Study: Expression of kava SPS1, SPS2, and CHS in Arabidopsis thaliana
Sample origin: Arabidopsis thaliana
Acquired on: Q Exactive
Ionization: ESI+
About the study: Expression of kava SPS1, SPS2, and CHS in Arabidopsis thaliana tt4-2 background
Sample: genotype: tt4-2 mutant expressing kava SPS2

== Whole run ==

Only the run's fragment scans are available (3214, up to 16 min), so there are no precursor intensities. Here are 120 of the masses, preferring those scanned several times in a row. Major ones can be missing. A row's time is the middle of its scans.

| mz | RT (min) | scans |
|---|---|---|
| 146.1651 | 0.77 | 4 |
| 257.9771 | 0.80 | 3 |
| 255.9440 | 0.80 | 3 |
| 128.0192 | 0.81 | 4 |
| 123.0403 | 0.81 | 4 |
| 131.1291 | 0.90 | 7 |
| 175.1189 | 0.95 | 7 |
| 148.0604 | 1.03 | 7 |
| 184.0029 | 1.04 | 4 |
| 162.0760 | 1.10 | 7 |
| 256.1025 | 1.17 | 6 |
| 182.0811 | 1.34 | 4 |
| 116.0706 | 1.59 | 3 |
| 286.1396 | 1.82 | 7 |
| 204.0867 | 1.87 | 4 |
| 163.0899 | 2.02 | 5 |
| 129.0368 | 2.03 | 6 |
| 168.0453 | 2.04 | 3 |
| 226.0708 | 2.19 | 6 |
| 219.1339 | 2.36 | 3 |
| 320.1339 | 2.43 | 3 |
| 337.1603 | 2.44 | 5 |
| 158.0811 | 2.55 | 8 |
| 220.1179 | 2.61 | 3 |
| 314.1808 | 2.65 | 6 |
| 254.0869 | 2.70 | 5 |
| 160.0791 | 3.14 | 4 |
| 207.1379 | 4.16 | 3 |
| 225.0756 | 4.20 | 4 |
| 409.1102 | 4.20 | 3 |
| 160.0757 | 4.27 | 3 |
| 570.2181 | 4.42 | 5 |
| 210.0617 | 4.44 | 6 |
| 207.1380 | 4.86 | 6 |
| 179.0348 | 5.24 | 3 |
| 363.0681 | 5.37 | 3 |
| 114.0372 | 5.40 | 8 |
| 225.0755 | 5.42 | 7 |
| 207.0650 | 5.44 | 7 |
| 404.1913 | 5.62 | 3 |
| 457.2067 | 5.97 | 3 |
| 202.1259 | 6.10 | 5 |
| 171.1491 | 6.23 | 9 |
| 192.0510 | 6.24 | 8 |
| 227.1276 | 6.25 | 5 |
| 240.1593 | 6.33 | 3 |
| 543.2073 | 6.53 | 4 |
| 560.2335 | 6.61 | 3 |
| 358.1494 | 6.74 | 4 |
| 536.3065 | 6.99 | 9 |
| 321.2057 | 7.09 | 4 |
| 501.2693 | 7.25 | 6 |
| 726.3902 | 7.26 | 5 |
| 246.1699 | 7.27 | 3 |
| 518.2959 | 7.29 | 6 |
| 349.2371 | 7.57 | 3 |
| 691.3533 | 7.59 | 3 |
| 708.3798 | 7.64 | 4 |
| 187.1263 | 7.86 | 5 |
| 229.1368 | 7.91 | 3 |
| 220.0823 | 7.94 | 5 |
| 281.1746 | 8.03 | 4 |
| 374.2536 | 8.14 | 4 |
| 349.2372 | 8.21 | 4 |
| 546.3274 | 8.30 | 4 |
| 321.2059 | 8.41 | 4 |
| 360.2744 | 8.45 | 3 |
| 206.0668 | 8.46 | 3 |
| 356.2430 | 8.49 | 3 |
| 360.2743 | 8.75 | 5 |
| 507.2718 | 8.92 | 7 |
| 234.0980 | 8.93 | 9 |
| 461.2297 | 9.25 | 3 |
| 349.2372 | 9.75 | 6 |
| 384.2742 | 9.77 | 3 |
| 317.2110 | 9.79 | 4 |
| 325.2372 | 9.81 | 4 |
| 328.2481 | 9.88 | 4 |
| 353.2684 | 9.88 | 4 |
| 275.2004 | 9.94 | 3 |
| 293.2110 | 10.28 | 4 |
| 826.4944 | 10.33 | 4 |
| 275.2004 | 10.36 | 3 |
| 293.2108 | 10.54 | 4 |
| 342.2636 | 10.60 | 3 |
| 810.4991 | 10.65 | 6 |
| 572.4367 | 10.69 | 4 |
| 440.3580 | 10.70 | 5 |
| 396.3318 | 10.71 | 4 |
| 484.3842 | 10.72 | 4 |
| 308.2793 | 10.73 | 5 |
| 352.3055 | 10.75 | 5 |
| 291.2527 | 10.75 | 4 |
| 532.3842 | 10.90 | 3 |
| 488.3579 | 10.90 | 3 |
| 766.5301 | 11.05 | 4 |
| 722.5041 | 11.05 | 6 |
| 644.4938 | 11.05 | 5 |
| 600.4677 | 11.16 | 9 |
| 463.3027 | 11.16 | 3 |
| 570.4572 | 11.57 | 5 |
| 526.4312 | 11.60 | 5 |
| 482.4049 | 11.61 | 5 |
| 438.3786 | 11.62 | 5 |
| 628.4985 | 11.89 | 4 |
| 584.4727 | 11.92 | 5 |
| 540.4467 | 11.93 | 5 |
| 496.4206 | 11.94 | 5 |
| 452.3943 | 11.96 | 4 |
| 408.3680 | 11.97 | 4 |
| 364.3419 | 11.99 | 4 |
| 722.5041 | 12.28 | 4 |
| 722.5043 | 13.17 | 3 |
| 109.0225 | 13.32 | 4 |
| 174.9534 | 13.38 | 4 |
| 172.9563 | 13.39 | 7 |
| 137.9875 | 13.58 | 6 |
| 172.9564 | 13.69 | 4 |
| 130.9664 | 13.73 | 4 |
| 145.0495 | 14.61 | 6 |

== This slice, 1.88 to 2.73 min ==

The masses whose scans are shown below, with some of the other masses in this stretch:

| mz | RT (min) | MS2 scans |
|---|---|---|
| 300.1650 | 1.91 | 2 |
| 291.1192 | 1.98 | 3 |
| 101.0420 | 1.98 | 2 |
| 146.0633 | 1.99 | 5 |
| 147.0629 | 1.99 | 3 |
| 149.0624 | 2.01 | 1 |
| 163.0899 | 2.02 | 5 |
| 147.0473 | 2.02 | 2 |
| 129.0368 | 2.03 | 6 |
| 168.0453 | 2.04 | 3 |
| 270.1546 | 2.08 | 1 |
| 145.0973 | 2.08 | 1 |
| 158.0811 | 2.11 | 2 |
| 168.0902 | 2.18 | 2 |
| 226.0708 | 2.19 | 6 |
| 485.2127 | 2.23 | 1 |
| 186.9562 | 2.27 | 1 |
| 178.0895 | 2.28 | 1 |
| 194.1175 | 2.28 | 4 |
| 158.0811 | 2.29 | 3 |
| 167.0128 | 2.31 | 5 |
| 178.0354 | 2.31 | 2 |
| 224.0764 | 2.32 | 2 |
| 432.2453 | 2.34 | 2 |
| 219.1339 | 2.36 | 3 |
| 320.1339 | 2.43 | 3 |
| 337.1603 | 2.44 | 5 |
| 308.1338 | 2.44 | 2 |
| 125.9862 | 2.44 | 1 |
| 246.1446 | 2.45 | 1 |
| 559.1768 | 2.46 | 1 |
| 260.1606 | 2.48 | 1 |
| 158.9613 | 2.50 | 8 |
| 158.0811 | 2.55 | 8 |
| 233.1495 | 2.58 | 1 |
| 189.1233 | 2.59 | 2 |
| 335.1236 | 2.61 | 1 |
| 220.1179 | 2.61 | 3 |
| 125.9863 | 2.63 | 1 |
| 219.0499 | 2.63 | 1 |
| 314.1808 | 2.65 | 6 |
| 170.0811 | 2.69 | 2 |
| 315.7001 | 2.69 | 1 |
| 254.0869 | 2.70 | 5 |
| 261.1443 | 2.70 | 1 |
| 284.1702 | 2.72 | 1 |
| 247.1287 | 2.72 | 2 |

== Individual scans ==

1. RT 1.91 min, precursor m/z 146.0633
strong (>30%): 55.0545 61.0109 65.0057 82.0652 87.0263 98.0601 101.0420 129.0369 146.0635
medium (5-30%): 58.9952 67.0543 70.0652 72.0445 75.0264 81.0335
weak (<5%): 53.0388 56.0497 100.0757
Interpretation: The ion is C6H12NOS+. Class: Sulfoxides.
Peak assignments:
- 55.0545 C4H7+ loss of C2H5NOS
- 56.0497 C3H6N+ loss of C3H6OS
- 58.9952 C2H3S+ loss of C4H9NO
- 61.0109 C2H5S+ loss of C4H7NO
- 65.0057 CH5OS+ loss of C5H7N
- 67.0543 C5H7+ loss of CH5NOS
- 70.0652 C4H8N+ loss of C2H4OS
- 72.0445 C3H6NO+ loss of C3H6S
- 75.0264 C3H7S+ loss of C3H5NO
- 81.0335 C5H5O+
- 82.0652 C5H8N+ loss of CH4OS
- 87.0263 C4H7S+ loss of C2H5NO
- 98.0601 C5H8NO+ loss of CH4S
- 100.0757 C5H10NO+ loss of CH2S
- 101.0420 C5H9S+ loss of CH3NO
- 129.0369 C6H9OS+ loss of NH3
- 146.0635 precursor

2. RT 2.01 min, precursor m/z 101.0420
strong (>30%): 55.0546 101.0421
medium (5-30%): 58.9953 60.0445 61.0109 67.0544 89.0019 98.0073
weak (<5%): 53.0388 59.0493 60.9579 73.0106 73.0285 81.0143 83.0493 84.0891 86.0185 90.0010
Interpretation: The ion is C5H9S+. Possibly formed in the source.
Peak assignments:
- 53.0388 C4H5+ loss of CH4S
- 55.0546 C4H7+ loss of CH2S
- 58.9953 C2H3S+ loss of C3H6
- 61.0109 C2H5S+ loss of C3H4
- 67.0544 C5H7+ loss of H2S
- 101.0421 precursor

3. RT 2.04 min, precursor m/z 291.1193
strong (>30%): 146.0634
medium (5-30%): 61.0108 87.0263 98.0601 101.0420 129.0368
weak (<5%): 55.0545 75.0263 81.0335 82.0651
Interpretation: The ion is C12H23N2O2S2+.
Peak assignments:
- 61.0108 C2H5S+
- 81.0335 C5H5O+
- 87.0263 C4H7S+
- 98.0601 C5H8NO+
- 101.0420 C5H9S+
- 129.0368 C6H9OS+
- 146.0634 C6H12NOS+

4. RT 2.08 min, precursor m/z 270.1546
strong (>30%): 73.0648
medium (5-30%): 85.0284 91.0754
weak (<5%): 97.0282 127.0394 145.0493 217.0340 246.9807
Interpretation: C10H24NO7+; most likely C10H20O7 as [M+NH4]+. No structure assigned.
Peak assignments:
- 73.0648 C4H9O+
- 85.0284 C4H5O2+
- 91.0754 C4H11O2+
- 145.0493 C6H9O4+
Structure candidates for C10H20O7 [M+NH4]+, most likely first:
- 2-(4-hydroxybutoxy)-6-(hydroxymethyl)oxane-3,4,5-triol, OCCCCOC1OC(CO)C(O)C(O)C1O (in silico), p=0.06
- COC(C)(C)OC1OC(CO)C(O)C(O)C1O, p=0.05
- 2,3-Butanediol glucoside, CC(O)C(C)OC1OC(CO)C(O)C(O)C1O, p=0.05
- not listed, p=0.84

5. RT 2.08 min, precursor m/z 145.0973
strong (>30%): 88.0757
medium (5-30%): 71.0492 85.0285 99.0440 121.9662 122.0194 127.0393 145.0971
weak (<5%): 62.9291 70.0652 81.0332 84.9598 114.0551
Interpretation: C6H13N2O2+; most likely C6H12N2O2 as [M+H]+. No structure assigned.
Peak assignments:
- 70.0652 C4H8N+ loss of C2H5NO2
- 71.0492 C4H7O+ loss of C2H6N2O
- 85.0285 C4H5O2+ loss of C2H8N2
- 88.0757 C4H10NO+ loss of C2H3NO
- 99.0440 C5H7O2+ loss of CH6N2
- 145.0971 precursor
Structure candidates for C6H12N2O2 [M+H]+, most likely first:
- N-methylmorpholine-4-carboxamide, CNC(=O)N1CCOCC1, p=0.47
- not listed, p=0.53

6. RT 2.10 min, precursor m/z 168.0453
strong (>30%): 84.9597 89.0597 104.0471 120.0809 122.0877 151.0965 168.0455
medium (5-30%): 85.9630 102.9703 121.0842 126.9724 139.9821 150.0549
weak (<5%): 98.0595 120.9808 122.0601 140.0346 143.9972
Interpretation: The ion is C6H11NNaOS+. This ion alone may not settle the call.

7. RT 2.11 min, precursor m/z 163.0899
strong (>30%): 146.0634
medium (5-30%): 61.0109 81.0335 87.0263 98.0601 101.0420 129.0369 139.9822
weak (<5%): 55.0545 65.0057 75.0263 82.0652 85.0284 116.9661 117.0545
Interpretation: The ion is C6H15N2OS+.
Peak assignments:
- 55.0545 C4H7+
- 61.0109 C2H5S+
- 81.0335 C5H5O+
- 82.0652 C5H8N+
- 87.0263 C4H7S+ loss of C2H8N2O
- 98.0601 C5H8NO+
- 101.0420 C5H9S+ loss of CH6N2O
- 146.0634 C6H12NOS+ loss of NH3
Structure candidates for C6H11NOS [M+NH4]+, most likely first:
- 5-methylsulfinylpentyl nitrile, C[S+]([O-])CCCCC#N, p=0.23
- not listed, p=0.77

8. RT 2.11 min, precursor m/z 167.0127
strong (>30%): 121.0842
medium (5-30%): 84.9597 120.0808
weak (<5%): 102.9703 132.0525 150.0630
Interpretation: Likely inorganic or metal-containing ion. A better scan would help confirm this.

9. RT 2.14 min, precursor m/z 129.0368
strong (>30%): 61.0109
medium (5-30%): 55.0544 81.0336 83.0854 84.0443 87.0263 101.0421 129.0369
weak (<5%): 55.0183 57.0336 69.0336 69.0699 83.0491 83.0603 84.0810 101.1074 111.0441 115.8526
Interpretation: The ion is C6H9OS+.
Peak assignments:
- 55.0544 C4H7+ loss of C2H2OS
- 61.0109 C2H5S+ loss of C4H4O
- 81.0336 C5H5O+ loss of CH4S
- 87.0263 C4H7S+ loss of C2H2O
- 101.0421 C5H9S+ loss of CO
- 129.0369 precursor
Structure candidates for C6H10O2S [M+H-H2O]+, most likely first:
- 5-methylsulfanylpent-2-enoic acid, CSCCC=CC(=O)O, p=0.25
- 5-(methylsulfanylmethyl)oxolan-2-one, CSCC1CCC(=O)O1, p=0.03
- not listed, p=0.72

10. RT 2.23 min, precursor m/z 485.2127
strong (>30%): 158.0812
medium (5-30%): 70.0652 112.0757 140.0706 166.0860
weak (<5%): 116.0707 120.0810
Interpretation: Candidate ion formulas, none certain: C22H33N2O10+, score 0.81. If C22H33N2O10+: fragment formulas: 166.0860 C9H12NO2+, 158.0812 C7H12NO3+, 140.0706 C7H10NO2+, 112.0757 C6H10NO+, 70.0652 C4H8N+. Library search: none.

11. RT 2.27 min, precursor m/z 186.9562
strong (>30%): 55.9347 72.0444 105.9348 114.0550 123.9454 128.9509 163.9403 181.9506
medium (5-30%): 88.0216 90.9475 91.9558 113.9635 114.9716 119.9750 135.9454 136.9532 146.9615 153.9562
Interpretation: Likely inorganic or metal-containing ion.

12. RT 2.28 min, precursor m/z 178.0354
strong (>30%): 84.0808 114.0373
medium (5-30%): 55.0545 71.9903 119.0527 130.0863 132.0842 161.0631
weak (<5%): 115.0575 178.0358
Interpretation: Best structure, with high confidence: sulforaphane, C[S+]([O-])CCCCN=C=S (C6H11NOS2, [M+H]+). Class: Sulfoxides.
Peak assignments:
- 55.0545 C4H7+
- 71.9903 C2H2NS+
- 84.0808 C5H10N+ loss of CH2OS2
- 114.0373 C5H8NS+ loss of CH4OS
- 119.0527 C5H11OS+ loss of CHNS
- 178.0358 precursor
Structure candidates for C6H11NOS2 [M+H]+, most likely first:
- sulforaphane, C[S+]([O-])CCCCN=C=S, p=0.93
- not listed, p=0.07

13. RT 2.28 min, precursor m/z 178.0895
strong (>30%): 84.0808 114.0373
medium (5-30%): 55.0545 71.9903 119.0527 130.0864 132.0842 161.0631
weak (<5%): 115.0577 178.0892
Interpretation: C7H16NO2S+; most likely C7H15NO2S as [M+H]+. No structure assigned. Class: Carboxylic acids and derivatives.
Peak assignments:
- 55.0545 C4H7+
- 71.9903 C2H2NS+
- 84.0808 C5H10N+ loss of C2H6O2S
- 114.0373 C5H8NS+
- 119.0527 C5H11OS+ loss of C2H5NO
- 130.0864 C6H12NO2+ loss of CH4S
- 132.0842 C6H14NS+ loss of CH2O2
- 161.0631 C7H13O2S+ loss of NH3
- 178.0892 precursor
Structure candidates for C7H15NO2S [M+H]+, most likely first:
- Dihomomethionine, CSCCCCC(N)C(=O)O, p=0.18
- not listed, p=0.82

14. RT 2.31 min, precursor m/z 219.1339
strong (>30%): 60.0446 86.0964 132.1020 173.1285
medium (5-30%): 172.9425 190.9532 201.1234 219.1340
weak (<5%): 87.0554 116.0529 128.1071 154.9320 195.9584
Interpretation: Neutral formula C9H18N2O4 ([M+H]+); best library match Serylleucine, SMILES CC(C)CC(NC(=O)C(N)CO)C(=O)O. A positional isomer or stereoisomer could give the same spectrum. (Organic acids and derivatives > Carboxylic acids and derivatives).
Peak assignments:
- 60.0446 C2H6NO+
- 86.0964 C5H12N+
- 87.0554 C3H7N2O+
- 128.1071 C7H14NO+ loss of C2H5NO3
- 132.1020 C6H14NO2+ loss of C3H5NO2
- 173.1285 C8H17N2O2+ loss of CH2O2
- 201.1234 C9H17N2O3+ loss of H2O
- 219.1340 precursor

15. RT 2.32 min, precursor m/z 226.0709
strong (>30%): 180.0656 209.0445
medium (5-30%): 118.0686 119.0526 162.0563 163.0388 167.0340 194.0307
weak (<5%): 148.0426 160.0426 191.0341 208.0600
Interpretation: C10H12NO5+; most likely C10H11NO5 as [M+H]+. No structure assigned. Class: Carboxylic acids and derivatives.
Peak assignments:
- 163.0388 C9H7O3+ loss of CH5NO2
- 167.0340 C8H7O4+ loss of C2H5NO
- 180.0656 C9H10NO3+ loss of CH2O2
- 209.0445 C10H9O5+ loss of NH3
Structure candidates for C10H11NO5 [M+H]+, most likely first:
- 3-carboxytyrosine, NC(Cc1ccc(O)c(C(=O)O)c1)C(=O)O, p=0.50
- not listed, p=0.50

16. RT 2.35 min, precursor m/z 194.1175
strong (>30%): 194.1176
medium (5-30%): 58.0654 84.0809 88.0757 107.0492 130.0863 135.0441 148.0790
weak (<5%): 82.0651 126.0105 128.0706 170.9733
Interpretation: C11H16NO2+; most likely C11H16NO2 as [M]+. No structure assigned.
Peak assignments:
- 58.0654 C3H8N+
- 82.0651 C5H8N+
- 84.0809 C5H10N+
- 88.0757 C4H10NO+
- 107.0492 C7H7O+ loss of C4H9NO
- 128.0706 C6H10NO2+ loss of C5H6
- 130.0863 C6H12NO2+ loss of C5H4
- 135.0441 C8H7O2+ loss of C3H9N
- 194.1176 precursor
Structure candidates for C11H16NO2 [M]+, most likely first:
- C[N+](C)(C)CC(=O)c1ccc(O)cc1 (in silico), p=0.21
- not listed, p=0.79

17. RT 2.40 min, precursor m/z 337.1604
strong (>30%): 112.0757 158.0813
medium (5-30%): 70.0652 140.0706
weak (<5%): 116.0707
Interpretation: C13H25N2O8+; most likely C13H21NO8 as [M+NH4]+. No structure assigned. Class: Carboxylic acids and derivatives.
Peak assignments:
- 70.0652 C4H8N+
- 112.0757 C6H10NO+
- 140.0706 C7H10NO2+
- 158.0813 C7H12NO3+
Structure candidates for C13H21NO8 [M+NH4]+, most likely first:
- CC(=O)N1CCCC1C(=O)OC1OC(CO)C(O)C(O)C1O (in silico), p=0.16
- not listed, p=0.84

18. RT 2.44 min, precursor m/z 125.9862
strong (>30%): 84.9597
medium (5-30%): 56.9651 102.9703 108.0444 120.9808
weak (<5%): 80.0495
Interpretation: Likely calcium adduct ion: CaC3H4NO2+.

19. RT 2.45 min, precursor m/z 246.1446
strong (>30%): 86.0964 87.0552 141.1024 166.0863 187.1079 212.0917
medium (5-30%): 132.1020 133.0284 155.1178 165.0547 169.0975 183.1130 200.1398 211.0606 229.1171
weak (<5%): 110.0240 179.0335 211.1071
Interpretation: C10H20N3O4+; most likely C10H19N3O4 as [M+H]+. No structure assigned. Class: Carboxylic acids and derivatives.
Peak assignments:
- 86.0964 C5H12N+
- 87.0552 C3H7N2O+
- 110.0240 C5H4NO2+
- 132.1020 C6H14NO2+
- 133.0284 C8H5O2+
- 141.1024 C7H13N2O+
- 155.1178 C8H15N2O+ loss of C2H5NO3
- 166.0863 C9H12NO2+
- 169.0975 C8H13N2O2+ loss of C2H7NO2
- 183.1130 C9H15N2O2+ loss of CH5NO2
- 187.1079 C8H15N2O3+ loss of C2H5NO
- 200.1398 C9H18N3O2+ loss of CH2O2
- 211.1071 C10H15N2O3+ loss of H2O + NH3
Structure candidates for C10H19N3O4 [M+H]+, most likely first:
- Asparaginyl-Isoleucine, CCC(C)C(NC(=O)C(N)CC(N)=O)C(=O)O, p=0.18
- Asn-Leu, CC(C)CC(NC(=O)C(N)CC(N)=O)C(=O)O, p=0.04
- not listed, p=0.78

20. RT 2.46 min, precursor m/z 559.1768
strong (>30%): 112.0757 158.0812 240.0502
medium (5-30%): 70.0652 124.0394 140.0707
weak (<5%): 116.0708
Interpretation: Candidate ion formulas, none certain: C23H31N2O14+, score 0.82. If C23H31N2O14+: fragments: 240.0502 C10H10NO6+, 158.0812 C7H12NO3+, 140.0707 C7H10NO2+, 124.0394 C6H6NO2+, 112.0757 C6H10NO+, 70.0652 C4H8N+. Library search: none.

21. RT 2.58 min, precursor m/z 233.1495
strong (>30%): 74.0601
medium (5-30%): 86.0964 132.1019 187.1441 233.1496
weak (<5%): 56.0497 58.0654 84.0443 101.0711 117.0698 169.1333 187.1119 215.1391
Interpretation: C10H21N2O4+; most likely C10H20N2O4 as [M+H]+. No structure assigned. Class: Carboxylic acids and derivatives.
Peak assignments:
- 56.0497 C3H6N+
- 74.0601 C3H8NO+
- 86.0964 C5H12N+
- 132.1019 C6H14NO2+
- 187.1441 C9H19N2O2+ loss of CH2O2
- 233.1496 precursor

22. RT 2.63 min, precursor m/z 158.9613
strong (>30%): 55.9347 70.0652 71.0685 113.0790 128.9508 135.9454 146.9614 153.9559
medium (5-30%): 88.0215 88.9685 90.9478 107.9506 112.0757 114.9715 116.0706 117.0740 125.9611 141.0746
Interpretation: Likely salt cluster ion. A better scan would help confirm this.

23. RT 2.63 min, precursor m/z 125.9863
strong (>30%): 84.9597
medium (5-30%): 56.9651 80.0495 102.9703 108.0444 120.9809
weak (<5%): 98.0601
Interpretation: Likely calcium adduct ion: CaC3H4NO2+.

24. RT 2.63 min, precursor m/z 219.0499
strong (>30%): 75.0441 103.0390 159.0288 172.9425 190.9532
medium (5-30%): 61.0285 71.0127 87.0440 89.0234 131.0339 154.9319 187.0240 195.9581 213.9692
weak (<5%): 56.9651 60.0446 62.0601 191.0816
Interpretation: Ion formula probably C8H11O7+.
Peak assignments:
- 61.0285 C2H5O2+
- 71.0127 C3H3O2+
- 75.0441 C3H7O2+
- 87.0440 C4H7O2+
- 89.0234 C3H5O3+
- 103.0390 C4H7O3+
- 131.0339 C5H7O4+ loss of C3H4O3
- 159.0288 C6H7O5+ loss of C2H4O2
- 187.0240 C7H7O6+ loss of CH4O

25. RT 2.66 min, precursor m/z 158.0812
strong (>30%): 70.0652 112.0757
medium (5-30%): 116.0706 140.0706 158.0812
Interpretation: [M+H]+ of C7H11NO3, probably N-acetylproline, CC(=O)N1CCCC1C(=O)O. Class: Carboxylic acids and derivatives.
Peak assignments:
- 70.0652 C4H8N+ pyrrolinium (proline/pyrrolidine immonium)
- 112.0757 C6H10NO+ loss of CH2O2
- 116.0706 C5H10NO2+ loss of C2H2O
- 140.0706 C7H10NO2+ loss of H2O
- 158.0812 precursor
Structure candidates for C7H11NO3 [M+H]+, most likely first:
- N-acetylproline, CC(=O)N1CCCC1C(=O)O, p=0.82
- not listed, p=0.18

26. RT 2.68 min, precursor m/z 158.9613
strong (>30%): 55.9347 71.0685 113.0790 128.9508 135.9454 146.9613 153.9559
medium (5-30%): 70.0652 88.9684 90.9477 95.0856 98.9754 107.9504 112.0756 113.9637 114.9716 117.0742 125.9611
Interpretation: Likely salt cluster ion.

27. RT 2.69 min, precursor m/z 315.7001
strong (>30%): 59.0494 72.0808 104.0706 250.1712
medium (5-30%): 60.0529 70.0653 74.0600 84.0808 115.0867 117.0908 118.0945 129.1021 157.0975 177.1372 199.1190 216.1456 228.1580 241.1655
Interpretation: Low-mass fragments fit 115.0867 C5H11N2O+, 104.0706 C4H10NO2+, 84.0808 C5H10N+, 74.0600 C3H8NO+, 72.0808 C4H10N+, 70.0653 C4H8N+, 59.0494 C3H7O+. Formula: undetermined. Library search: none.

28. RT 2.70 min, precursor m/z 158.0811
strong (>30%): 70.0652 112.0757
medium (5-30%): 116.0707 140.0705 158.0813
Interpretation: [M+H]+ of C7H11NO3, probably N-acetylproline, CC(=O)N1CCCC1C(=O)O. Class: Carboxylic acids and derivatives.
Peak assignments:
- 70.0652 C4H8N+ pyrrolinium (proline/pyrrolidine immonium)
- 112.0757 C6H10NO+ loss of CH2O2
- 116.0707 C5H10NO2+ loss of C2H2O
- 140.0705 C7H10NO2+ loss of H2O
- 158.0813 precursor
Structure candidates for C7H11NO3 [M+H]+, most likely first:
- N-acetylproline, CC(=O)N1CCCC1C(=O)O, p=0.82
- not listed, p=0.18

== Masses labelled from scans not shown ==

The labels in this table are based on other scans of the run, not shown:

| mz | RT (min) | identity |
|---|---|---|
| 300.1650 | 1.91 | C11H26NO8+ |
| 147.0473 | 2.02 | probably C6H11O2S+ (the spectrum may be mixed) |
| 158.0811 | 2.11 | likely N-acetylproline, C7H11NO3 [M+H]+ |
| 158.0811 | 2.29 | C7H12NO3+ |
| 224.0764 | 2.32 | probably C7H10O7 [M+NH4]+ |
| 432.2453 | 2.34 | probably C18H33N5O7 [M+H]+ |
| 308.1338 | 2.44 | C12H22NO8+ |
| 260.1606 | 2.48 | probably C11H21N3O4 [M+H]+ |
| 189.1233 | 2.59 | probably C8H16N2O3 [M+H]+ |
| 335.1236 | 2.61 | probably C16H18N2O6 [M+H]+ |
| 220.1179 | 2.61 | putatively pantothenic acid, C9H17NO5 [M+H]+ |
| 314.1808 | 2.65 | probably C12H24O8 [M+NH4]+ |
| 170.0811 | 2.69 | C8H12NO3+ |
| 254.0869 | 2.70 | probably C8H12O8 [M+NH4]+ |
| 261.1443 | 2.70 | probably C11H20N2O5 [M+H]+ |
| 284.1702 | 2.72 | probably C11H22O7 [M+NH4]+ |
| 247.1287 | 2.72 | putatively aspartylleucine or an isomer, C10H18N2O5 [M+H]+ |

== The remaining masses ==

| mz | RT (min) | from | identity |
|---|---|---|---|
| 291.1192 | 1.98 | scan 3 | C12H23N2O2S2+ |
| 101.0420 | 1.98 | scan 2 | C5H9S+ |
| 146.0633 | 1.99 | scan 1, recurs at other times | C6H12NOS+ (perhaps background, or a peak's tail) |
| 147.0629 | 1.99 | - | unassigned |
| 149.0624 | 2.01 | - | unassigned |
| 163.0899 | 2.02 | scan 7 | C6H15N2OS+ |
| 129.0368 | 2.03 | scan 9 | C6H9OS+ |
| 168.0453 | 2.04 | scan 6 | probably C6H11NNaOS+ |
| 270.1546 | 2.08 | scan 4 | probably C10H20O7 [M+NH4]+ |
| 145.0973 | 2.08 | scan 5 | probably C6H12N2O2 [M+H]+ |
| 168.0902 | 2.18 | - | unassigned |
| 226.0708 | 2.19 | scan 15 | probably C10H11NO5 [M+H]+ |
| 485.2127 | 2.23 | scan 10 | unassigned |
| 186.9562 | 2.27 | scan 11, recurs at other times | probably an inorganic or metal-containing ion (perhaps background, or a peak's tail) |
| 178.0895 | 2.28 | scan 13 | probably C7H15NO2S [M+H]+ |
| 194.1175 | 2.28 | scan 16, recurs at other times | probably C11H16NO2 [M]+ (perhaps background, or a peak's tail) |
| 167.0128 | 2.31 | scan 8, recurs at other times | probably an inorganic or metal-containing ion (perhaps background, or a peak's tail) |
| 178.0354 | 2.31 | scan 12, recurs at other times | sulforaphane, C6H11NOS2 [M+H]+ (perhaps background, or a peak's tail) |
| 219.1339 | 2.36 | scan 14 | putatively Serylleucine or an isomer, C9H18N2O4 [M+H]+ |
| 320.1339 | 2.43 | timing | probably [M+H]+ of the molecule that gives 337.1603 (C13H21NO8) |
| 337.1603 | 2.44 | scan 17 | probably C13H21NO8 [M+NH4]+ |
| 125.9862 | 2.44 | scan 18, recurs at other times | probably a calcium adduct ion (perhaps background, or a peak's tail) |
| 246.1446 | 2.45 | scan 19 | probably C10H19N3O4 [M+H]+ |
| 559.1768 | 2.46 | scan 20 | unassigned |
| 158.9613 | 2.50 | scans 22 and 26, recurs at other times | probably a salt cluster ion (perhaps background, or a peak's tail) |
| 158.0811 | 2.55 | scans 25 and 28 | likely N-acetylproline, C7H11NO3 [M+H]+ |
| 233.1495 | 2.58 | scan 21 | probably C10H20N2O4 [M+H]+ |
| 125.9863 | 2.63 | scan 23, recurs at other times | probably a calcium adduct ion (perhaps background, or a peak's tail) |
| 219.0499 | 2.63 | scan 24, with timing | probably [M+H-H2O]+ of the molecule that gives 254.0869 (C8H12O8) |
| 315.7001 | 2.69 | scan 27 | unassigned |

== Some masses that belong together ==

- At 2.44 min, 2 masses probably come from one molecule, C13H21NO8: 337.1603 [M+NH4]+ and 320.1339 [M+H]+.
- At 2.70 min, 2 masses probably come from one molecule, C8H12O8: 254.0869 [M+NH4]+ and 219.0499 [M+H-H2O]+.